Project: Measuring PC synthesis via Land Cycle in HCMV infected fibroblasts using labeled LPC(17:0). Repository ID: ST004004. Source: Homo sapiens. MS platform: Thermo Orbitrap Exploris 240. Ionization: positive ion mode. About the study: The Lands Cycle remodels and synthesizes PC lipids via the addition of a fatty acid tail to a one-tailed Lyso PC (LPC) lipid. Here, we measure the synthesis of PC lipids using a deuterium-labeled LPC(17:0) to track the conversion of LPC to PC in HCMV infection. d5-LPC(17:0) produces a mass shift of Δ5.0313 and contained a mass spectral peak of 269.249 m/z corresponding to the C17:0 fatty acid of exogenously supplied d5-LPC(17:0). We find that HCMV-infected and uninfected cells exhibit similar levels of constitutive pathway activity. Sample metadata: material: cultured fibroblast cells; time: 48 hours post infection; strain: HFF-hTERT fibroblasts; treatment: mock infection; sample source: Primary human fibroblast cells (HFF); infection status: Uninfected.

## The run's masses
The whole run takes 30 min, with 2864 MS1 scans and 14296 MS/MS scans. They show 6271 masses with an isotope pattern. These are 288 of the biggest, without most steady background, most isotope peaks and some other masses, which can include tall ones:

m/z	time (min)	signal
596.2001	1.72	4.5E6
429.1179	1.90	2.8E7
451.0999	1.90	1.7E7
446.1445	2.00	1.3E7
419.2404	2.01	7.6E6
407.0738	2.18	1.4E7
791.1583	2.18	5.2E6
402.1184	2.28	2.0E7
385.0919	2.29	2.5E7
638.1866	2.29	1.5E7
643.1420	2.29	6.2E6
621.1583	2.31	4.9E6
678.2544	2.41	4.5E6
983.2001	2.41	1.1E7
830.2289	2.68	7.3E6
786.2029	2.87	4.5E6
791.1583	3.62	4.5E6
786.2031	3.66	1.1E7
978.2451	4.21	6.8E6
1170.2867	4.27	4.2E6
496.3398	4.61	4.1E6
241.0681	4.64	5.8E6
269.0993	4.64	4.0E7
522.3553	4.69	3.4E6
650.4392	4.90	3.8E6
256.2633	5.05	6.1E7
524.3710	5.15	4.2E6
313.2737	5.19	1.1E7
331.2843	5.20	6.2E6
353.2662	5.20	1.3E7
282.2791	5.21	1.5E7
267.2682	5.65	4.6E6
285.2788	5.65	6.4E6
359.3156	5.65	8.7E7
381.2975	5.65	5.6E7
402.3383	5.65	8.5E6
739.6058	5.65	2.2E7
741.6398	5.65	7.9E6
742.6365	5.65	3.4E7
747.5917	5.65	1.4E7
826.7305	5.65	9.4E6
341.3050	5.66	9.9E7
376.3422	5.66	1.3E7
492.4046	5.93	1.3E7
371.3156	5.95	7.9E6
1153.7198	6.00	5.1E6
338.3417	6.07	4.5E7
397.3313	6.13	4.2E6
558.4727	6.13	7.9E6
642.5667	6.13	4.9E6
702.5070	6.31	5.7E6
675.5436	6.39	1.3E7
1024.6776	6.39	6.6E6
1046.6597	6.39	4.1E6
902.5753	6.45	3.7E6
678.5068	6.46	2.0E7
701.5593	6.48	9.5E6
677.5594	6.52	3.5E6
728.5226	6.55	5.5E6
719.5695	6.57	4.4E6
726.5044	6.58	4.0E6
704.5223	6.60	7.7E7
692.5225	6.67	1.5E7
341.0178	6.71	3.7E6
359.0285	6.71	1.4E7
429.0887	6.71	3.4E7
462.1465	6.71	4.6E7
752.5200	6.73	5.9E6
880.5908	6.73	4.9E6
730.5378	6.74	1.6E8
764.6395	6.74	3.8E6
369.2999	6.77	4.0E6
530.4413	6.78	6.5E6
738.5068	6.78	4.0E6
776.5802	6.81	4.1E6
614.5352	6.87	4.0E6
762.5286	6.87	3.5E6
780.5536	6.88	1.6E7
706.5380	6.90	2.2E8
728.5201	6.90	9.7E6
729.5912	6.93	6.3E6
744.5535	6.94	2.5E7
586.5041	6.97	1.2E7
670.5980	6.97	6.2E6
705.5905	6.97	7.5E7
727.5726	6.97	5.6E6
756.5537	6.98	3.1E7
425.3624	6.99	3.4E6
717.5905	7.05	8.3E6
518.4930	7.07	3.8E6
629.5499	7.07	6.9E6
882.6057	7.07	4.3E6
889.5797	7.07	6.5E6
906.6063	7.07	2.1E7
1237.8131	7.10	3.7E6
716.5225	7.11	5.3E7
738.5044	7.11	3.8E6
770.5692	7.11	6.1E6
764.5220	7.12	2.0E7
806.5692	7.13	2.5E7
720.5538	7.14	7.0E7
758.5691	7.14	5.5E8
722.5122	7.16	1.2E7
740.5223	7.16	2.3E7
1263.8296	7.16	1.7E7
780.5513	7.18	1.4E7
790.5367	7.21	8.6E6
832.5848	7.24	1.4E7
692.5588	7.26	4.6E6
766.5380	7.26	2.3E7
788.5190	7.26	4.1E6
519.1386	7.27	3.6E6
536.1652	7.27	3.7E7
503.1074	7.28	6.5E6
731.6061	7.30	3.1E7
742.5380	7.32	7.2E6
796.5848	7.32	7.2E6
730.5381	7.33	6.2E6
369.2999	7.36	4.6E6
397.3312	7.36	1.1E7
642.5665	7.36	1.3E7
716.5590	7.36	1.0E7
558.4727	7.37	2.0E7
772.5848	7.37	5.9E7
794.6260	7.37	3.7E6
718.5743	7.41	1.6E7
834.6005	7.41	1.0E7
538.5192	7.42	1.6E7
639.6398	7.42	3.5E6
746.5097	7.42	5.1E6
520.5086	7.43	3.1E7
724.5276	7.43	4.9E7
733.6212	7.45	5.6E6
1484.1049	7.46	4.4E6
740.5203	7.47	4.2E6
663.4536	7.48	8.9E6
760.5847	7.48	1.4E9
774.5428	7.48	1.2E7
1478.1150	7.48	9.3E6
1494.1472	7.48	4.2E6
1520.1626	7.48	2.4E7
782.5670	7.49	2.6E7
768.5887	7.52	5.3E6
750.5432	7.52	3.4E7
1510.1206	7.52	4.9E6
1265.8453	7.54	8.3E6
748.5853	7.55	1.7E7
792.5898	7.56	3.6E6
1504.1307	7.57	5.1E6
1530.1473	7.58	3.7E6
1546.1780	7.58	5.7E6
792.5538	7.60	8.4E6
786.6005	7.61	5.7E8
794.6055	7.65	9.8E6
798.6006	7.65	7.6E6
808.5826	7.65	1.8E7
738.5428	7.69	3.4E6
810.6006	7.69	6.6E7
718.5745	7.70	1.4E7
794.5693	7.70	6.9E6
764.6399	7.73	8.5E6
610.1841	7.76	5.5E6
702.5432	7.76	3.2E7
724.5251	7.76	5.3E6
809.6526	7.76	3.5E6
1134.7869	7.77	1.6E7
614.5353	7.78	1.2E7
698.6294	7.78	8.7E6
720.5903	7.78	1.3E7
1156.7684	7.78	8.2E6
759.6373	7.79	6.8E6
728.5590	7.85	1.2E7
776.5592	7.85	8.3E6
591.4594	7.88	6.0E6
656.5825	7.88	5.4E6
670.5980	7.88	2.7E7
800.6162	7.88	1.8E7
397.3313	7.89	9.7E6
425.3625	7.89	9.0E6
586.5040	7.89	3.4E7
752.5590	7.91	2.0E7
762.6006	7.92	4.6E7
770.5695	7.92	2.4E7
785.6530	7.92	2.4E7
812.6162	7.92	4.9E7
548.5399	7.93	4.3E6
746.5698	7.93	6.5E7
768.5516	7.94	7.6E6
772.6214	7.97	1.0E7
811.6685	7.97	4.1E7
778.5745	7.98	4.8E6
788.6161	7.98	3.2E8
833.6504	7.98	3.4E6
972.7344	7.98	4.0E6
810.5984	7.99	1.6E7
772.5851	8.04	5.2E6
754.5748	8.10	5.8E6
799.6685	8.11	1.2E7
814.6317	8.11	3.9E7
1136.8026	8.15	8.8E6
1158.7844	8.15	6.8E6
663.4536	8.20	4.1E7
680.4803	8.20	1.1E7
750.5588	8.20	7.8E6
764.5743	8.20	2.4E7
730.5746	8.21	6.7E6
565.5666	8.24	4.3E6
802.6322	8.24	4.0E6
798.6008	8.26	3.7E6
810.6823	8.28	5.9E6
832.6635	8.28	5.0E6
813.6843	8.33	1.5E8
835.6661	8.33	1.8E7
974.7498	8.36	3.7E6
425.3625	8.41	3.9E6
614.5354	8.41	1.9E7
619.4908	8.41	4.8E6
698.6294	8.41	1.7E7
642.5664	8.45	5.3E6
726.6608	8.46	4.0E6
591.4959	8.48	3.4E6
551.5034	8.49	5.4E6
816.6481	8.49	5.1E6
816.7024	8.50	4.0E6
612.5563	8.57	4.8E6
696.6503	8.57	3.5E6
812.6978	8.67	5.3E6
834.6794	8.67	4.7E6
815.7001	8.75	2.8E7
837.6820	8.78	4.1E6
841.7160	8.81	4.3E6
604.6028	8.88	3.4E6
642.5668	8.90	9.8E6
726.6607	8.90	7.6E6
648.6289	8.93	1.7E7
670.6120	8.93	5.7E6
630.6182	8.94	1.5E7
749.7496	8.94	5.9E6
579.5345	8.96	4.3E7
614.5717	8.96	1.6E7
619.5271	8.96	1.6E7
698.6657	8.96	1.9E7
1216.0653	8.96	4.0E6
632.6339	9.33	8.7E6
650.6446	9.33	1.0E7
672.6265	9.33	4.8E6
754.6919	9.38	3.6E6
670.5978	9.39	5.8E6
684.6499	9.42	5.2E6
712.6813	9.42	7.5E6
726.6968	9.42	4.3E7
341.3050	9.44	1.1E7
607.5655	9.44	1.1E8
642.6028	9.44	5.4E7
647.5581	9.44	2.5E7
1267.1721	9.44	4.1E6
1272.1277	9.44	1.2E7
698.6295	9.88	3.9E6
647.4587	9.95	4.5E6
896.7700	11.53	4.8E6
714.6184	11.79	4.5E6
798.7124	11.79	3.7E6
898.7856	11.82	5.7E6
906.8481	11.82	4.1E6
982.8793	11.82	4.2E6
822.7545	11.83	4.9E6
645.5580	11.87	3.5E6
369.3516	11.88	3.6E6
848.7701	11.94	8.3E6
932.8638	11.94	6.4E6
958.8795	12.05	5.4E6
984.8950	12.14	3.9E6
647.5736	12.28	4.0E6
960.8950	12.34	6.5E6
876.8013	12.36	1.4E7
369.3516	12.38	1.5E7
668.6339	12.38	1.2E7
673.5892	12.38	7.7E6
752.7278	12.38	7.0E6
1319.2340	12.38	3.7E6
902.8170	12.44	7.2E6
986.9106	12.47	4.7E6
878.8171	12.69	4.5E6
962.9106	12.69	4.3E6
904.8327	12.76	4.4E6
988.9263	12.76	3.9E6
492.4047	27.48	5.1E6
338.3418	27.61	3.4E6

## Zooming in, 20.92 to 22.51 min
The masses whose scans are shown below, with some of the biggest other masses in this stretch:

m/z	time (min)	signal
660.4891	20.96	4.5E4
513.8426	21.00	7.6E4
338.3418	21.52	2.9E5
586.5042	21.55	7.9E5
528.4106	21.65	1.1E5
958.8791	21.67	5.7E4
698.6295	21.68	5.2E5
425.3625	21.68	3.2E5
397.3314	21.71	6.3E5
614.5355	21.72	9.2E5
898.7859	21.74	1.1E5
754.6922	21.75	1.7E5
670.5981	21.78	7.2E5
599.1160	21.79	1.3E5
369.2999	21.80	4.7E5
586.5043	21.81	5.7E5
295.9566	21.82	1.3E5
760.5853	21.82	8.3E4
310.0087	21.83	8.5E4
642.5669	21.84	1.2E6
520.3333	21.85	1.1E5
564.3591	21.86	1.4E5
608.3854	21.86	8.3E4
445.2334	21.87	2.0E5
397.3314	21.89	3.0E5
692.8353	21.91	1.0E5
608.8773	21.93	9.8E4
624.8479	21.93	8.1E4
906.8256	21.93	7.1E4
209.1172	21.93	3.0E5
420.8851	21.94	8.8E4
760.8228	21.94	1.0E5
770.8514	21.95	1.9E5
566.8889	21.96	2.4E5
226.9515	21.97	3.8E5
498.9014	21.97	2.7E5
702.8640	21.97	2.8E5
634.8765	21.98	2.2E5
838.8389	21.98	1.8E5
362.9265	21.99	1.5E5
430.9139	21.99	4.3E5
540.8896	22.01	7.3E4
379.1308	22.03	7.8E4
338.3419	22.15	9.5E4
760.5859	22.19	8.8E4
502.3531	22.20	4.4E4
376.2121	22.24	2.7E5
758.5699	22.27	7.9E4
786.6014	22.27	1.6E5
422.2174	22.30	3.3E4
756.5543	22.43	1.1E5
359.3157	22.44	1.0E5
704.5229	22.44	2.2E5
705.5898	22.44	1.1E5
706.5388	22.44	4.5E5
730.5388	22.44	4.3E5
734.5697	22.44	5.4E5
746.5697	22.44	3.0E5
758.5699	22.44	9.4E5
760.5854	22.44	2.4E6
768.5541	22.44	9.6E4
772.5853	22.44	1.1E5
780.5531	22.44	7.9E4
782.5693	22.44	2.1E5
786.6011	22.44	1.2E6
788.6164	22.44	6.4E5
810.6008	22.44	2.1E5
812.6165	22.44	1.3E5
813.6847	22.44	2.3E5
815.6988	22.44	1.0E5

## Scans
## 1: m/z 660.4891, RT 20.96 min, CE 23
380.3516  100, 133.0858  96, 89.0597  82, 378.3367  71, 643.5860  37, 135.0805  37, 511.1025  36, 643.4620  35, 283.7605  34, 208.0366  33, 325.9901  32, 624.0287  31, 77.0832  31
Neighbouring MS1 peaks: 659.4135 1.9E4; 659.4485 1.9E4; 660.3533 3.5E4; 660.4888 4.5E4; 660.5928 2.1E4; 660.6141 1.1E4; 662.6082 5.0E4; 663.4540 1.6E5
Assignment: Tentative composition C32H70NO12+. The spectrum may be mixed.

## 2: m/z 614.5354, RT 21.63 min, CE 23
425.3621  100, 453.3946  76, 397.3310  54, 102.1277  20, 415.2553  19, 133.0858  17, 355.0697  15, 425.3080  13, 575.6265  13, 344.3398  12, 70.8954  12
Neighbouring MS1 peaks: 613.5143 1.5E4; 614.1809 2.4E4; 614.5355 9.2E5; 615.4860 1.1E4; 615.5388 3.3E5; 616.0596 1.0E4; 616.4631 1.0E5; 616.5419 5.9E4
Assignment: Composition C36H72NO6+; not identified further. Confidence 1.00. Class: Glycerolipids.
Peak assignments:
  453.3946 C28H53O4+
  425.3621 C26H49O4+
  397.3310 C24H45O4+

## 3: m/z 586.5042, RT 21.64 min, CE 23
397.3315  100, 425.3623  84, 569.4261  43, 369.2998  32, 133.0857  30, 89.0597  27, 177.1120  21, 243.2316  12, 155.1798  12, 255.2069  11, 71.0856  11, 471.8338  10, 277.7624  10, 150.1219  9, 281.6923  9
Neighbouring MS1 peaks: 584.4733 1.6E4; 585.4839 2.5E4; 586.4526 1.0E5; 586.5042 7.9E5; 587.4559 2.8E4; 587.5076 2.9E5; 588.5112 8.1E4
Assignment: Tentative composition C34H68NO6+.
Peak assignments:
  425.3623 C26H49O4+
  397.3315 C24H45O4+
  369.2998 C22H41O4+
  243.2316 C15H31O2+
  155.1798 C11H23+
  71.0856 C5H11+

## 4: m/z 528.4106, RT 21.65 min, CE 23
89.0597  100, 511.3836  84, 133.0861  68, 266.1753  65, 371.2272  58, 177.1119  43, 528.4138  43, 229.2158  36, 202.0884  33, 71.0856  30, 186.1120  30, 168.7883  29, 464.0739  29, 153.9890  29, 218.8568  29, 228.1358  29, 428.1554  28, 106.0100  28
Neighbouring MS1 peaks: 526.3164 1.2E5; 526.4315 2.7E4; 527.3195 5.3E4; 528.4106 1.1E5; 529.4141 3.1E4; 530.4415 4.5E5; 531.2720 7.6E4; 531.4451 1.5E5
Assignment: Composition C26H58NO9+; not identified further. Confidence 0.98.
Peak assignments:
  528.4138 C26H58NO9+ precursor
  511.3836 C26H55O9+ (NH3 lost)
  371.2272 C16H35O9+
  266.1753 C15H24NO3+
  229.2158 C14H29O2+
  186.1120 C9H16NO3+
  177.1119 C8H17O4+
  133.0861 C6H13O3+
  89.0597 C4H9O2+
  71.0856 C5H11+

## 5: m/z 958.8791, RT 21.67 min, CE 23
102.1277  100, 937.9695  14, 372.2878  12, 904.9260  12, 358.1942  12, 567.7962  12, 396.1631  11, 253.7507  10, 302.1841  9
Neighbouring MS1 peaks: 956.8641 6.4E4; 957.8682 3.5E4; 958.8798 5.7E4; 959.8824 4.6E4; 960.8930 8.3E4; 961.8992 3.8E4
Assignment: Tentative composition C61H116NO6+. Confidence 0.78.

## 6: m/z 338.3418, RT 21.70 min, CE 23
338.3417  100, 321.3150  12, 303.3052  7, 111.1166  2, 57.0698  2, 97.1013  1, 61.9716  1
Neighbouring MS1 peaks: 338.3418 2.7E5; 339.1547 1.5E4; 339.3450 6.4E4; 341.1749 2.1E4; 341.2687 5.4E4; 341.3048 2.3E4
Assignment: Composition C22H44NO+; not identified further. Confidence 1.00.
Peak assignments:
  338.3417 C22H44NO+ precursor
  321.3150 C22H41O+ (NH3 lost)
  303.3052 C22H39+ (H2O + NH3 lost)
  111.1166 C8H15+
  97.1013 C7H13+
  57.0698 C4H9+

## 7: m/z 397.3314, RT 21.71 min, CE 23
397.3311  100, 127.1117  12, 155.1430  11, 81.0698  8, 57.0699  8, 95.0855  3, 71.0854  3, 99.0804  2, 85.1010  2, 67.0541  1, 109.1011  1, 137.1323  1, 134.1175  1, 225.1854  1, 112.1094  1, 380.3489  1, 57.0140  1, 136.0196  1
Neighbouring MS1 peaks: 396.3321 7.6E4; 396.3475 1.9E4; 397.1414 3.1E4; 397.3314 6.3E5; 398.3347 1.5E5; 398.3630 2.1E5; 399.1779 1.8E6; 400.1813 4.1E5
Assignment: Composition C24H45O4+; not identified further. Confidence 0.99. Class: Fatty Acyls. Possibly formed in the source.
Peak assignments:
  397.3311 C24H45O4+ precursor
  225.1854 C14H25O2+
  155.1430 C10H19O+
  137.1323 C10H17+
  127.1117 C8H15O+
  109.1011 C8H13+
  99.0804 C6H11O+
  95.0855 C7H11+
  85.1010 C6H13+
  81.0698 C6H9+
  71.0854 C5H11+
  67.0541 C5H7+
  57.0699 C4H9+

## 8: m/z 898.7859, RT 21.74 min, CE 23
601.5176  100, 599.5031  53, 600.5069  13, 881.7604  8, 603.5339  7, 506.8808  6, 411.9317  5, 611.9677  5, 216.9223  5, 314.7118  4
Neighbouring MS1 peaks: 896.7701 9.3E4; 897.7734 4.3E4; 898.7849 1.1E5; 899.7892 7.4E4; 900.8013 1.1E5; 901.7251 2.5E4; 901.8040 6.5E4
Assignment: Lipid: TG 54:5 (C57H100O6, [M+NH4]+).
Peak assignments:
  881.7604 C57H101O6+ (NH3 lost)
  603.5339 C39H71O4+
  601.5176 C39H69O4+
  599.5031 C39H67O4+

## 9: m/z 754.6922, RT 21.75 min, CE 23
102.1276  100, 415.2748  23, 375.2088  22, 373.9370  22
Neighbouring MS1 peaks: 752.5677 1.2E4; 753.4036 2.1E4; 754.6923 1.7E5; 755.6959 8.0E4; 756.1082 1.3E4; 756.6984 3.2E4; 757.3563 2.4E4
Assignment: Composition C46H92NO6+; not identified further. Confidence 0.96.

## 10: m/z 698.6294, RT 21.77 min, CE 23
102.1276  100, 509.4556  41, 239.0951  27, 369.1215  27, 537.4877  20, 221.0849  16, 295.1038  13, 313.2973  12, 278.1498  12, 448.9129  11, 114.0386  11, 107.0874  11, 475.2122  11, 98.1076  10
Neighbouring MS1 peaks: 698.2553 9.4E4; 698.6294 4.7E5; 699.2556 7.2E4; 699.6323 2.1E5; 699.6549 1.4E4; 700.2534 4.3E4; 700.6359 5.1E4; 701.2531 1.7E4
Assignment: Composition C42H84NO6+; not identified further. Confidence 0.99. Class: Glycerolipids.
Peak assignments:
  537.4877 C34H65O4+
  509.4556 C32H61O4+

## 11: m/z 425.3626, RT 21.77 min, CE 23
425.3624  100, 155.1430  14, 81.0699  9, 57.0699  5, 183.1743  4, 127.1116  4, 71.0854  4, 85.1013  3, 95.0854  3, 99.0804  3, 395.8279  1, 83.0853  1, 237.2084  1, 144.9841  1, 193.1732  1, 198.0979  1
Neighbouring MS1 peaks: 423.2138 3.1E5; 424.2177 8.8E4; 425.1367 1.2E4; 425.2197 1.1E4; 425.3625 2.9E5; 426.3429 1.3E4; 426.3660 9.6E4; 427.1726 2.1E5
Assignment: Composition C26H49O4+; not identified further. Possibly formed in the source. Confidence 1.00.
Peak assignments:
  425.3624 C26H49O4+ precursor
  183.1743 C12H23O+
  155.1430 C10H19O+
  127.1116 C8H15O+
  99.0804 C6H11O+
  95.0854 C7H11+
  85.1013 C6H13+
  83.0853 C6H11+
  81.0699 C6H9+
  71.0854 C5H11+
  57.0699 C4H9+

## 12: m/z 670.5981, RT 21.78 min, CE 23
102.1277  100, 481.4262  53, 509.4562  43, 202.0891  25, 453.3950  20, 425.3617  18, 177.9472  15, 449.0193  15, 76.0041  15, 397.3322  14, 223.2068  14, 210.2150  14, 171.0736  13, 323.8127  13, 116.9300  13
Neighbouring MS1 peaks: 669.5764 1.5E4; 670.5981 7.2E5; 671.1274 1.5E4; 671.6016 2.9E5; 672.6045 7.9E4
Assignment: Composition C40H80NO6+; not identified further. Confidence 0.99.
Peak assignments:
  509.4562 C32H61O4+
  481.4262 C30H57O4+
  453.3950 C28H53O4+
  425.3617 C26H49O4+
  397.3322 C24H45O4+

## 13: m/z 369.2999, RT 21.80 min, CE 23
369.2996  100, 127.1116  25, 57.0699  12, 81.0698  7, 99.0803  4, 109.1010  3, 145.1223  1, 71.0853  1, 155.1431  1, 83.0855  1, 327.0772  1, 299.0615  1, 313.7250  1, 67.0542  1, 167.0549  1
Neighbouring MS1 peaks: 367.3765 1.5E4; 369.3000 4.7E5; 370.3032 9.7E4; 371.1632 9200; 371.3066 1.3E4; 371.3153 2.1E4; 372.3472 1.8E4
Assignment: Composition C22H41O4+; not identified further. Possibly formed in the source. Confidence 1.00.
Peak assignments:
  369.2996 C22H41O4+ precursor
  155.1431 C10H19O+
  145.1223 C8H17O2+
  127.1116 C8H15O+
  109.1010 C8H13+
  99.0803 C6H11O+
  81.0698 C6H9+
  71.0853 C5H11+
  57.0699 C4H9+

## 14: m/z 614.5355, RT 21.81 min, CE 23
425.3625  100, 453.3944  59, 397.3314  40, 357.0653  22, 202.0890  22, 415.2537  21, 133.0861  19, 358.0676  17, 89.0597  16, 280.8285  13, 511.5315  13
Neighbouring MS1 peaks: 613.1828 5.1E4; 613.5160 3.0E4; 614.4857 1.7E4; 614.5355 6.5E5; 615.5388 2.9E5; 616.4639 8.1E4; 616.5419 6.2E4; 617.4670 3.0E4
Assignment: Likely formula C36H68O6 ([M+NH4]+, ion C36H72NO6+). Confidence 0.96. Class: Glycerolipids.
Peak assignments:
  453.3944 C28H53O4+
  425.3625 C26H49O4+
  397.3314 C24H45O4+

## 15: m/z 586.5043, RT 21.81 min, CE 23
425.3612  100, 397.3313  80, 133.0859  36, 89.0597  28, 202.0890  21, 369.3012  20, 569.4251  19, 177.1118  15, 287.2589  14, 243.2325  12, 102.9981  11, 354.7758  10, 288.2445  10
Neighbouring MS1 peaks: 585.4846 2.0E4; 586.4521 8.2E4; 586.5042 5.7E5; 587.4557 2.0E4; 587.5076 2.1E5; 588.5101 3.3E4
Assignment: Tentative composition C34H68NO6+.
Peak assignments:
  425.3612 C26H49O4+
  397.3313 C24H45O4+
  287.2589 C17H35O3+
  243.2325 C15H31O2+

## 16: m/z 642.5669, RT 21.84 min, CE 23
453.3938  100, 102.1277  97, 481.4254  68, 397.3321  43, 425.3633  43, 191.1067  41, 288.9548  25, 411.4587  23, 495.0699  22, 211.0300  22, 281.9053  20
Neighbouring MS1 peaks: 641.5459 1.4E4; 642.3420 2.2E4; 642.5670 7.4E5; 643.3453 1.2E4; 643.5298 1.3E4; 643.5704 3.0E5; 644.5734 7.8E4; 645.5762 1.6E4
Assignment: Composition C38H76NO6+; not identified further. Confidence 1.00. Class: Glycerolipids.
Peak assignments:
  481.4254 C30H57O4+
  453.3938 C28H53O4+
  425.3633 C26H49O4+
  397.3321 C24H45O4+
  191.1067 C12H15O2+

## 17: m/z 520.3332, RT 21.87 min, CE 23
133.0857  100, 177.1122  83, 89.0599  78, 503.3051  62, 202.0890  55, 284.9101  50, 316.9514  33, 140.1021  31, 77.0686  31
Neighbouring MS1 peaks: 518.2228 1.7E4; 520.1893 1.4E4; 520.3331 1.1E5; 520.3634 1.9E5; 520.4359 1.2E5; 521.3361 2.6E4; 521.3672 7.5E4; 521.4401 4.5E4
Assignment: [M+NH4]+ of C22H46O12: undecaethylene glycol, OCCOCCOCCOCCOCCOCCOCCOCCOCCOCCOCCO, or an isomer much like it. Confidence 0.92. Class: Organooxygen compounds.
Peak assignments:
  503.3051 C22H47O12+ (NH3 lost)
  177.1122 C8H17O4+
  133.0857 C6H13O3+
  89.0599 C4H9O2+
Chance of each structure for C22H46O12 [M+NH4]+:
  undecaethylene glycol, OCCOCCOCCOCCOCCOCCOCCOCCOCCOCCOCCO, p=0.45
  none of these, p=0.55

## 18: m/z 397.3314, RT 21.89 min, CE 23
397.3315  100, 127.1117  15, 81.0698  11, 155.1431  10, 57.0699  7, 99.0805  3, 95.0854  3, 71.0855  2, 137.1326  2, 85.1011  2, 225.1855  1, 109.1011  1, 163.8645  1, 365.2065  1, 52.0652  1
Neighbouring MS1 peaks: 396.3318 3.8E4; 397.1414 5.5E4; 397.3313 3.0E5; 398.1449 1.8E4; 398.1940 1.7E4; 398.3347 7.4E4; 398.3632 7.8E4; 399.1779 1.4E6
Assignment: Composition C24H45O4+; not identified further. Confidence 0.99.
Peak assignments:
  397.3315 C24H45O4+ precursor
  225.1855 C14H25O2+
  155.1431 C10H19O+
  137.1326 C10H17+
  127.1117 C8H15O+
  109.1011 C8H13+
  99.0805 C6H11O+
  95.0854 C7H11+
  85.1011 C6H13+
  81.0698 C6H9+
  71.0855 C5H11+
  57.0699 C4H9+

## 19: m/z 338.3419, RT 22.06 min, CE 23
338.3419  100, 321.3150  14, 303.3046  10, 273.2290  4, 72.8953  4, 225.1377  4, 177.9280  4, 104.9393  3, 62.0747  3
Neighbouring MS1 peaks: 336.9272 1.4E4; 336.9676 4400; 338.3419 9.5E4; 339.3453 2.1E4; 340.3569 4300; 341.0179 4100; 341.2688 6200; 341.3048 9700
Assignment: Composition C22H44NO+; not identified further. Confidence 0.99.
Peak assignments:
  338.3419 C22H44NO+ precursor
  321.3150 C22H41O+ (NH3 lost)
  303.3046 C22H39+ (H2O + NH3 lost)

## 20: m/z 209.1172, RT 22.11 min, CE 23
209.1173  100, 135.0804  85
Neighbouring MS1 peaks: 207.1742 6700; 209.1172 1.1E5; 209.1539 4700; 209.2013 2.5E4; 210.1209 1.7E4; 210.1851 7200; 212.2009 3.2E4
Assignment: Composition C12H17O3+; not identified further. Confidence 0.99.
Peak assignments:
  209.1173 C12H17O3+ precursor
  135.0804 C9H11O+ (C3H6O2 lost)

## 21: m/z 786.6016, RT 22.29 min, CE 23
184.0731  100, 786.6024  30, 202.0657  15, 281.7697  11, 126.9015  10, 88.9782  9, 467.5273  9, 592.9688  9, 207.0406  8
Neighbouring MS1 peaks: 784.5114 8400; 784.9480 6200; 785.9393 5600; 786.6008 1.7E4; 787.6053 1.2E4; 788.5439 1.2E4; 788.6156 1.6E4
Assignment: [M+H]+ of PC 36:2, C44H84NO8P (rule-based lipid annotation).
Peak assignments:
  786.6024 C44H85NO8P+ precursor
  207.0406 C7H12O5P+
  202.0657 C15H8N+
  184.0731 C5H15NO4P+

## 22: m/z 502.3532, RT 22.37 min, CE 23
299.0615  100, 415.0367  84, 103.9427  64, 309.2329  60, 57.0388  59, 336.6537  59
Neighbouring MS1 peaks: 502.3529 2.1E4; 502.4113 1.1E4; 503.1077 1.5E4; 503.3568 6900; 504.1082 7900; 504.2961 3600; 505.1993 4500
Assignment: Likely siloxane background ion. A better scan would help confirm this. Confidence 0.93.

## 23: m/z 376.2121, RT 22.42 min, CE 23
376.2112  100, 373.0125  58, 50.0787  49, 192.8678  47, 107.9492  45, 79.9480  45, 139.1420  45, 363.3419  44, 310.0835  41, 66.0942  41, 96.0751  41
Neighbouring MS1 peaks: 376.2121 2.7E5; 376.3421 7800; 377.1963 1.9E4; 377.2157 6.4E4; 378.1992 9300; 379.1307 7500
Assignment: Tentative composition C21H30NO5+. Another ion of the same compound would help confirm this. Much of the strong signal is not assigned to this ion.

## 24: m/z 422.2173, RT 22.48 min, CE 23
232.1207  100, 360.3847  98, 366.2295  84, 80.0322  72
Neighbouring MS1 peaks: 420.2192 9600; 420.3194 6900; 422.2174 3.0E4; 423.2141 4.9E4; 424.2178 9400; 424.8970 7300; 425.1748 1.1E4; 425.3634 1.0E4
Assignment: Tentative composition C22H32NO7+. A better scan would help confirm this. Much of the strong signal is not assigned to this ion.

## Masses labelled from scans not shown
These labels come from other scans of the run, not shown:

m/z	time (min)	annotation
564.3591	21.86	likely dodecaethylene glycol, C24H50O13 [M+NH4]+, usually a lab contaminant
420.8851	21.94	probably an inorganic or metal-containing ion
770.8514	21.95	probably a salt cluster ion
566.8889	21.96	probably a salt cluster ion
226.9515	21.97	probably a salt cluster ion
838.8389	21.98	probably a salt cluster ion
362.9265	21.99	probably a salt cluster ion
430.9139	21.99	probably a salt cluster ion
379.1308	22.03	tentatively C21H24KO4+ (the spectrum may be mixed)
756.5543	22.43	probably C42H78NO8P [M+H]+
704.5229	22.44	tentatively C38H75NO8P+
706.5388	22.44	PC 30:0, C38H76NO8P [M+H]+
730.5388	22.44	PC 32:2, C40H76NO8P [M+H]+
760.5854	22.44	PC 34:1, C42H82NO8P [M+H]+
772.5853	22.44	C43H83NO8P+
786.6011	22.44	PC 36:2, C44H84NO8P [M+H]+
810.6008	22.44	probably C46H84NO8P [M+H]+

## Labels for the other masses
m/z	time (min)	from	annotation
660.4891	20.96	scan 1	tentatively C32H70NO12+ (the spectrum may be mixed)
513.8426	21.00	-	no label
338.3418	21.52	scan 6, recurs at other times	C22H44NO+ (perhaps background, or a peak's tail)
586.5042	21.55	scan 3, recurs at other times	tentatively C34H68NO6+ (perhaps background, or a peak's tail)
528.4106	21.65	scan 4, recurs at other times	C26H58NO9+ (perhaps background, or a peak's tail)
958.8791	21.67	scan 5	tentatively C61H116NO6+
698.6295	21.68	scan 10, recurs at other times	C42H84NO6+ (perhaps background, or a peak's tail)
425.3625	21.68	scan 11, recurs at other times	C26H49O4+ (perhaps background, or a peak's tail)
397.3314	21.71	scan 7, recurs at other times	C24H45O4+ (perhaps background, or a peak's tail)
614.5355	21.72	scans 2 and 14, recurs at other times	probably C36H68O6 [M+NH4]+ (perhaps background, or a peak's tail)
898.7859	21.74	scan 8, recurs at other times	TG 54:5, C57H100O6 [M+NH4]+ (perhaps background, or a peak's tail)
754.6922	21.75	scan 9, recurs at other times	C46H92NO6+ (perhaps background, or a peak's tail)
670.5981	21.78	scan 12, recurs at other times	C40H80NO6+ (perhaps background, or a peak's tail)
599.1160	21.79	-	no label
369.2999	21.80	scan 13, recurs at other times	C22H41O4+ (perhaps background, or a peak's tail)
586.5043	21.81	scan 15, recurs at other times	tentatively C34H68NO6+ (perhaps background, or a peak's tail)
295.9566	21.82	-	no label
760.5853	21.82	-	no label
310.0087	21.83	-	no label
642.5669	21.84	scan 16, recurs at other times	C38H76NO6+ (perhaps background, or a peak's tail)
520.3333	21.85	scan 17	undecaethylene glycol or an isomer, C22H46O12 [M+NH4]+, usually a lab contaminant
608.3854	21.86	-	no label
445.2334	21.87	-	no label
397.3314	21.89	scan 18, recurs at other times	C24H45O4+ (perhaps background, or a peak's tail)
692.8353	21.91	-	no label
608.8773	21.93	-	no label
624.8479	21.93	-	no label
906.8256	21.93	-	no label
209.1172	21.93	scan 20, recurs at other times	C12H17O3+ (perhaps background, or a peak's tail)
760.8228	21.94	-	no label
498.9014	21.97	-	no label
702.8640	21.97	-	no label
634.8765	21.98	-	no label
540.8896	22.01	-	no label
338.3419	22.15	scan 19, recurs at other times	C22H44NO+ (perhaps background, or a peak's tail)
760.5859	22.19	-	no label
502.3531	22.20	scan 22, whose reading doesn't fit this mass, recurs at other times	no label (perhaps background, or a peak's tail)
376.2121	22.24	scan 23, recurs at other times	tentatively C21H30NO5+ (the spectrum may be mixed) (perhaps background, or a peak's tail)
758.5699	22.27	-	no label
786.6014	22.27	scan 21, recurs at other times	PC 36:2, C44H84NO8P [M+H]+ (perhaps background, or a peak's tail)
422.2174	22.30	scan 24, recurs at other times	tentatively C22H32NO7+ (the spectrum may be mixed) (perhaps background, or a peak's tail)
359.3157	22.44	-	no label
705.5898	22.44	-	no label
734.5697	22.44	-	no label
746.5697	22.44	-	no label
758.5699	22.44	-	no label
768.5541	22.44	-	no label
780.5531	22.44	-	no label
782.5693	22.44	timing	probably [M+Na]+ of the molecule that gives 760.5854 (PC 34:1)
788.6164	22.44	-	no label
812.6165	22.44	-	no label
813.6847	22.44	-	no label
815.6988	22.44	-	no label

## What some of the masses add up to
- At 22.44 min, 2 masses probably come from one molecule, PC 34:1 (C42H82NO8P): 760.5854 [M+H]+ and 782.5693 [M+Na]+.